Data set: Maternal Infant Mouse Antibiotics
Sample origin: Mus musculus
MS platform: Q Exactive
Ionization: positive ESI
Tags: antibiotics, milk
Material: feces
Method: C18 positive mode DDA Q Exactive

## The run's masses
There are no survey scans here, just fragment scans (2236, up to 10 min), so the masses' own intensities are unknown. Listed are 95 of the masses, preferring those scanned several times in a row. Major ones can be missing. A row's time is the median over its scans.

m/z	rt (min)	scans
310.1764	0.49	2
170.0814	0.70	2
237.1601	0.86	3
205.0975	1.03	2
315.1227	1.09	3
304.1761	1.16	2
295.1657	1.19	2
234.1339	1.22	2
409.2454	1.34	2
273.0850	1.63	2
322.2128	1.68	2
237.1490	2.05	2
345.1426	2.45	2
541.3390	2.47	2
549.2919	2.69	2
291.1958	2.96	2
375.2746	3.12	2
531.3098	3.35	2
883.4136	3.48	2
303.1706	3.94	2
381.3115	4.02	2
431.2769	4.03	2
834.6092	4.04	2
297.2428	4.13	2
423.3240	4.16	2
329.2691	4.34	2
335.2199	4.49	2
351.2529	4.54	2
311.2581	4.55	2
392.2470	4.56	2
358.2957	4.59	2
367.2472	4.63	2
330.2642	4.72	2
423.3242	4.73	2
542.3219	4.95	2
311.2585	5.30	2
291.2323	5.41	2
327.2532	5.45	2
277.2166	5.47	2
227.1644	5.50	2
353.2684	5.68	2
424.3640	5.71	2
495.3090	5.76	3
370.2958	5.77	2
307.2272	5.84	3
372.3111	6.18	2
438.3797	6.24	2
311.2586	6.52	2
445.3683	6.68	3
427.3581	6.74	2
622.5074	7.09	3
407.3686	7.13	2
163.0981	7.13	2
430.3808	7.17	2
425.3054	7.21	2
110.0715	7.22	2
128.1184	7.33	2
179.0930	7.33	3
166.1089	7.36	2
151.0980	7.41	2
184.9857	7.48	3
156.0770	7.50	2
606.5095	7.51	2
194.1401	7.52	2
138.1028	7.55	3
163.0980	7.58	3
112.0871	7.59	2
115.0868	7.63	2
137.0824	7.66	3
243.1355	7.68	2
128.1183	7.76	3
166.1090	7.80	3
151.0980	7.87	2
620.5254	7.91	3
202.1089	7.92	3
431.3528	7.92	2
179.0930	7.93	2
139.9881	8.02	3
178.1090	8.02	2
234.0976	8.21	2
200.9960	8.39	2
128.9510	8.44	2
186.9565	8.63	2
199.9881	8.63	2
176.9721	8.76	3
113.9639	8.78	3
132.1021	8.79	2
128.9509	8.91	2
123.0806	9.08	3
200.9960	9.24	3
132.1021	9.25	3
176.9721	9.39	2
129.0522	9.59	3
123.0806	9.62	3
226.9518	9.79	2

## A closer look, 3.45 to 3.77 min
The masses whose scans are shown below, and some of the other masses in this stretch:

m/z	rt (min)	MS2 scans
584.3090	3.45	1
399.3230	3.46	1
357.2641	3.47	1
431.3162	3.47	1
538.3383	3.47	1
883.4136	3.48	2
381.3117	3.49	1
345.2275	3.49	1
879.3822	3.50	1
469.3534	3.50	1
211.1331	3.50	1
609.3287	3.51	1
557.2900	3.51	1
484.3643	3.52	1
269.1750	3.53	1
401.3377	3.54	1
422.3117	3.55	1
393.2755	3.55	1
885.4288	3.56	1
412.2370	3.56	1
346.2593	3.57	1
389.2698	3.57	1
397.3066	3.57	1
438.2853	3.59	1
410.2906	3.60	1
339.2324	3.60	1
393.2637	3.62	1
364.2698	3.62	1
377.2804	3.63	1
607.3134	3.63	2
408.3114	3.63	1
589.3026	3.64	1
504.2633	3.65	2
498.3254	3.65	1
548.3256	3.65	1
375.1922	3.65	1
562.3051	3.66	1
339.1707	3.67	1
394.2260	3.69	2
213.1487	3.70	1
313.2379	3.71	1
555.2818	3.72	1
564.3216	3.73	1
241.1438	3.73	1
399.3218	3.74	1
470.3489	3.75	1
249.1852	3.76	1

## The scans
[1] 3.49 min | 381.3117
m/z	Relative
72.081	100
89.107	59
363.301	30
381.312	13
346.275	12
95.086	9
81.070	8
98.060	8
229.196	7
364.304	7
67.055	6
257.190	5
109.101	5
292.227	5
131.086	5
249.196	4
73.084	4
Ion formula C22H41N2O3+; adduct and structure open. Confidence 1.00.

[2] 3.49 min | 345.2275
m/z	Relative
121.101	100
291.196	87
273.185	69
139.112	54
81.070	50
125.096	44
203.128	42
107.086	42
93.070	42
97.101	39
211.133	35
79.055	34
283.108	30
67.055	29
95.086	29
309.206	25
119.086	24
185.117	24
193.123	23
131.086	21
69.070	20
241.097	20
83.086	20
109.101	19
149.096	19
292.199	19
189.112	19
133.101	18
Ion C18H33O6+, likely [M+H]+ of C18H32O6; structure open. Confidence 0.98.
Candidates for C18H32O6 [M+H]+, with the chance of each: delta14-9-PhytoF, CCC(O)C=CC(O)C1CC(O)C(CCCCCCCC(=O)O)O1 0.13 | FA 18:2+4O, CCC(O)C1CC(O)C(C=CC(O)CCCCCCCC(=O)O)O1 0.08 | delta10-13-PhytoF, CCC1OC(C(O)C=CC(O)CCCCCCCC(=O)O)CC1O 0.06 | delta14-10-PhytoF, CCC(O)C=CC1OC(C(O)CCCCCCCC(=O)O)CC1O 0.04 | something else 0.69

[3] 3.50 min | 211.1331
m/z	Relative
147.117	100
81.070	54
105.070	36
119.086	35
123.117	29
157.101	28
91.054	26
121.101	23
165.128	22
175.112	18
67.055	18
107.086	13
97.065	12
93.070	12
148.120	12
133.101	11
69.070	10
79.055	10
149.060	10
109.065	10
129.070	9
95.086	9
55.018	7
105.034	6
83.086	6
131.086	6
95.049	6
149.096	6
Ion formula C12H19O3+; adduct and structure open. Confidence 1.00.

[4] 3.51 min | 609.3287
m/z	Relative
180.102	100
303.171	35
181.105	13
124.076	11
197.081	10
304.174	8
Ion formula probably C33H45N4O7+. Confidence 0.87. Likely class: Tetrapyrroles and derivatives.

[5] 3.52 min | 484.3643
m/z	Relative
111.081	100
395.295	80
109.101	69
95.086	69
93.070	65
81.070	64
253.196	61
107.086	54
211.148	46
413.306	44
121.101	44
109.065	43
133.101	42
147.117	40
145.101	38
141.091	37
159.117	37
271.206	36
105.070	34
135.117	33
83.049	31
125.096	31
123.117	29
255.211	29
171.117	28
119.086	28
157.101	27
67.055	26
Ion C27H50NO6+, likely [M+NH4]+ of C27H46O6; structure open. Confidence 0.98.

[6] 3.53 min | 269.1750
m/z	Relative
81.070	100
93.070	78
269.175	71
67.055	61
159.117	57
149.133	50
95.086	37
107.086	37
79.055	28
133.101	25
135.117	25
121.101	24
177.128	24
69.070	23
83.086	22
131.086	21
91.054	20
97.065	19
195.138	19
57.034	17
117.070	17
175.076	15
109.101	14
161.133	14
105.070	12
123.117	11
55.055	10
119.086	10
Ion formula C15H25O4+; adduct and structure open. Confidence 1.00.

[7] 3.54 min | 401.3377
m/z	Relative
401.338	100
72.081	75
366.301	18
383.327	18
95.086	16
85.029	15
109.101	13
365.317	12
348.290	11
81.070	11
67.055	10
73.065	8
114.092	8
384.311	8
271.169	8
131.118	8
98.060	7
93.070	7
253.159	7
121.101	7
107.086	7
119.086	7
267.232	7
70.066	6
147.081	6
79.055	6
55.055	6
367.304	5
Ion C22H45N2O4+, likely [M+H]+ of C22H44N2O4; structure open. Confidence 0.94.

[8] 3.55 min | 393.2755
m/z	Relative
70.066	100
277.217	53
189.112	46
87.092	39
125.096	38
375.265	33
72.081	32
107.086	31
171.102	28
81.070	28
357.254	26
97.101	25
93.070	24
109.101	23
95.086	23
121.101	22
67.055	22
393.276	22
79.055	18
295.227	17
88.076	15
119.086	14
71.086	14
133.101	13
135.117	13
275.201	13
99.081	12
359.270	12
Ion formula probably C22H37N2O4+. Confidence 0.74.

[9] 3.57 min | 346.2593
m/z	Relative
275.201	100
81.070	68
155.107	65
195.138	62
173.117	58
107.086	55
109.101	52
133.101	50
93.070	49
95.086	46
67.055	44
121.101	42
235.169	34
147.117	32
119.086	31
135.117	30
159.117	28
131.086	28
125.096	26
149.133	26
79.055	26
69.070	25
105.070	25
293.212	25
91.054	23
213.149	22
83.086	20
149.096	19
Ion C18H36NO5+, likely [M+NH4]+ of C18H32O5; structure open. Confidence 0.98. Likely class: Fatty Acyls.

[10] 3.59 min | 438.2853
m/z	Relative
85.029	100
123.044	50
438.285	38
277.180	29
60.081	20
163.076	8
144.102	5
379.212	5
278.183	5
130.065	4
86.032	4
CAR 17:4;O2, C24H39NO6, [M+H]+; acylcarnitine by its class-specific fragments. Only the carbons, unsaturation and extra oxygens of the chain are known.

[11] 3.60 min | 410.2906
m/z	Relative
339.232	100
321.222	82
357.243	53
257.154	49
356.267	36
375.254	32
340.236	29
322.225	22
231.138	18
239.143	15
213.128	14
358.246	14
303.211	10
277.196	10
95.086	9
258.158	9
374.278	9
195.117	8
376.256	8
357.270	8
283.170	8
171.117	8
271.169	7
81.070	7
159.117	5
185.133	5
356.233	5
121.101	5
Ion C23H40NO5+, likely [M+NH4]+ of C23H36O5; structure open. Confidence 0.94.
Candidates for C23H36O5 [M+NH4]+, with the chance of each: CC(CC(=O)O)C1CCC2C3C(=O)CC4CC(O)CCC4(C)C3CC(O)C12C 0.25 | CC12CCC(O)CC1CC(=O)C1C2CC(O)C2(C)C(CCCC(=O)O)CCC12 0.07 | CCCC1(C(O)CC=CC2C(O)CC(=O)C2CC=CCCCC(=O)O)CCC1 0.06 | CC(CCC(=O)O)C1CCC2C3C(O)CC4CC(O)CCC4(C)C3CC3OC312 0.03 | something else 0.59

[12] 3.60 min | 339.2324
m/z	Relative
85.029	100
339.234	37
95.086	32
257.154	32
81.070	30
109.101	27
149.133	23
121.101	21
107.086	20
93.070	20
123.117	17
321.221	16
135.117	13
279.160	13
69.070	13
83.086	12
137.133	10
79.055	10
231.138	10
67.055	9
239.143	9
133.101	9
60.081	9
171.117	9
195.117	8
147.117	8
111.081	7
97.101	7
Ion formula C23H31O2+; adduct and structure open. Another ion of the same compound would help confirm this. Confidence 0.97.

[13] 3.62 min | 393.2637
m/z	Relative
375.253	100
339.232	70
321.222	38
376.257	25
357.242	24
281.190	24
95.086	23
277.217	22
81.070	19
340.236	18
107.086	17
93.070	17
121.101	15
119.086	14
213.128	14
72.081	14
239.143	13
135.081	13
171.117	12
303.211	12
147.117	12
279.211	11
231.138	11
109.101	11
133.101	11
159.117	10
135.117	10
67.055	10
Appears at about the same time as scan 11, and together they fit one molecule, C23H36O5, as [M+NH4]+ there and [M+H]+ here. So this ion is probably C23H37O5+.
Candidates for C23H36O5 [M+H]+, with the chance of each: CC(CC(=O)O)C1CCC2C3C(=O)CC4CC(O)CCC4(C)C3CC(O)C12C 0.17 | 20,22-dihydrodigoxigenin, CC12CCC(O)CC1CCC1C2CC(O)C2(C)C(C3COC(=O)C3)CCC12O 0.12 | something else 0.71

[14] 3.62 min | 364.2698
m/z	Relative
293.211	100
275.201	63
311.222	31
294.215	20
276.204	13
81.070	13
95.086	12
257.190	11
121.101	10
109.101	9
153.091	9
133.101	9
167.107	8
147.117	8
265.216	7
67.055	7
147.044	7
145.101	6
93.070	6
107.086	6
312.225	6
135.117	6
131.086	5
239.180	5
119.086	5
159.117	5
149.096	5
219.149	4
Ion C18H38NO6+, likely [M+NH4]+ of C18H34O6; structure open. Confidence 0.99. Likely class: Fatty Acyls.

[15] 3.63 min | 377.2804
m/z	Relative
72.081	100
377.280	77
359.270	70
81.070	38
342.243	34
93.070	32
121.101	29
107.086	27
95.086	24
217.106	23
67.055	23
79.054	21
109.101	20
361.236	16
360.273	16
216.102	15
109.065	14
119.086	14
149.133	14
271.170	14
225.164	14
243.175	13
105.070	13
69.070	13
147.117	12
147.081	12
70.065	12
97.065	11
Ion formula probably C22H37N2O3+. Confidence 0.69.

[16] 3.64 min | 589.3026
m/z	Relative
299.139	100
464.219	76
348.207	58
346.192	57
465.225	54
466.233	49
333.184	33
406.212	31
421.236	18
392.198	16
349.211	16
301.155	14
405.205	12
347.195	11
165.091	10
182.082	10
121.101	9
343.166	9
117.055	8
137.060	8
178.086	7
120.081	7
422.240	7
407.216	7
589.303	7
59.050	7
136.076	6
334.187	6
Ion C33H41N4O6+, likely [M+H]+ of C33H40N4O6; structure open. Confidence 0.96. Likely class: Tetrapyrroles and derivatives.

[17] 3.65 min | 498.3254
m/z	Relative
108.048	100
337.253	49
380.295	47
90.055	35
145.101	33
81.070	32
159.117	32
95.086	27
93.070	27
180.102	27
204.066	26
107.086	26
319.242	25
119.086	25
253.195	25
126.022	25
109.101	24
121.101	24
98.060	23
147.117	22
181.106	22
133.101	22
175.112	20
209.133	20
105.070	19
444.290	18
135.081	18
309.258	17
Ion C27H48NO5S+, likely [M+H]+ of C27H47NO5S; structure open. Confidence 0.95.

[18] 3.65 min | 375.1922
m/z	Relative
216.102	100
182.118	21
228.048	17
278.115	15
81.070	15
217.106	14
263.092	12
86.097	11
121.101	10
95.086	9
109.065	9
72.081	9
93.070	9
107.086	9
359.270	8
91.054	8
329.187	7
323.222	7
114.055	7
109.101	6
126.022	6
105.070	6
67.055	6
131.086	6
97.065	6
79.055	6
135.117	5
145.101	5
Ion C20H27N2O5+, likely [M+H]+ of C20H26N2O5; structure open. Confidence 0.97. Likely class: Carboxylic acids and derivatives.

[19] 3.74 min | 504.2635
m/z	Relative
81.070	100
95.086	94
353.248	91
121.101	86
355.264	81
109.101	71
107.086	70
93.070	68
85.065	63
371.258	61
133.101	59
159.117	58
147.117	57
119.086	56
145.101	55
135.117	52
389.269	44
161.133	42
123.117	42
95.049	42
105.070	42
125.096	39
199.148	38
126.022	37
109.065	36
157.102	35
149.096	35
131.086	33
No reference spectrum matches. Formula: undetermined. By mass alone: 109.101 C8H13+, 107.086 C8H11+, 95.086 C7H11+, 93.070 C7H9+, 81.070 C6H9+.

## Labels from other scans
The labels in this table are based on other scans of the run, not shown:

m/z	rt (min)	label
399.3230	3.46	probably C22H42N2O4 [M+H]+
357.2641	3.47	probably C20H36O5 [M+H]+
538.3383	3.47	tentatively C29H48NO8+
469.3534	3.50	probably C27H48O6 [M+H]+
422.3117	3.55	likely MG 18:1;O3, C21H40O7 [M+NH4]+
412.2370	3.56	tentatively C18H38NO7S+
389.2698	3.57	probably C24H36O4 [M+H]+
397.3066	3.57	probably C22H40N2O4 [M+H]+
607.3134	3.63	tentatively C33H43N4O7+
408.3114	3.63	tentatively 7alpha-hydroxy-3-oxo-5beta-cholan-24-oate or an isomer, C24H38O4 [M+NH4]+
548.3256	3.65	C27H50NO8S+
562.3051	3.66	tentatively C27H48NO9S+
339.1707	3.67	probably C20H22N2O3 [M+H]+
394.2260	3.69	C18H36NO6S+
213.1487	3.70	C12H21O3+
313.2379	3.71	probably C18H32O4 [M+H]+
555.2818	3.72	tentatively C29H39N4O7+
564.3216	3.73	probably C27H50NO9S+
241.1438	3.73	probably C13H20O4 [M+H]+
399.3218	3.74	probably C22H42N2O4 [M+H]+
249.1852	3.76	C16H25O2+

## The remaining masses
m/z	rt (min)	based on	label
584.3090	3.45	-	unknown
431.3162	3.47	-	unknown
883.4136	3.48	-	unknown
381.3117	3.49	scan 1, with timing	probably [M+H-H2O]+ of the molecule that gives 399.3230 (C22H42N2O4)
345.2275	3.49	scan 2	probably C18H32O6 [M+H]+
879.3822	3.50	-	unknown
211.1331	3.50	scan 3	C12H19O3+
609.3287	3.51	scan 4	tentatively C33H45N4O7+
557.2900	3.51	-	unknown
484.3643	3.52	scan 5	probably C27H46O6 [M+NH4]+
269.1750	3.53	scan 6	C15H25O4+
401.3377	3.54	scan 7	probably C22H44N2O4 [M+H]+
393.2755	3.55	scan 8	tentatively C22H37N2O4+
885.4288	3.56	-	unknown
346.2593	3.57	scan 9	probably C18H32O5 [M+NH4]+
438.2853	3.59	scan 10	CAR 17:4;O2, C24H39NO6 [M+H]+
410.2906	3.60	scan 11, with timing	probably [M+NH4]+ of the molecule that gives 393.2637 (C23H36O5)
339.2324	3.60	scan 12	probably C23H31O2+
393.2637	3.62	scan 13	probably C23H36O5 [M+H]+
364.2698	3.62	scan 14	probably C18H34O6 [M+NH4]+
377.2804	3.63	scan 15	tentatively C22H37N2O3+
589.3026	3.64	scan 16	probably C33H40N4O6 [M+H]+
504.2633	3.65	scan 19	unknown
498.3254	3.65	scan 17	probably C27H47NO5S [M+H]+
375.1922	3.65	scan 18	probably C20H26N2O5 [M+H]+
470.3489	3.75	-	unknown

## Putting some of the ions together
- At 3.46 min, 2 masses probably come from one molecule, C22H42N2O4: 399.3230 [M+H]+ and 381.3117 [M+H-H2O]+.
- At 3.62 min, 2 masses probably come from one molecule, C23H36O5: 393.2637 [M+H]+ and 410.2906 [M+NH4]+.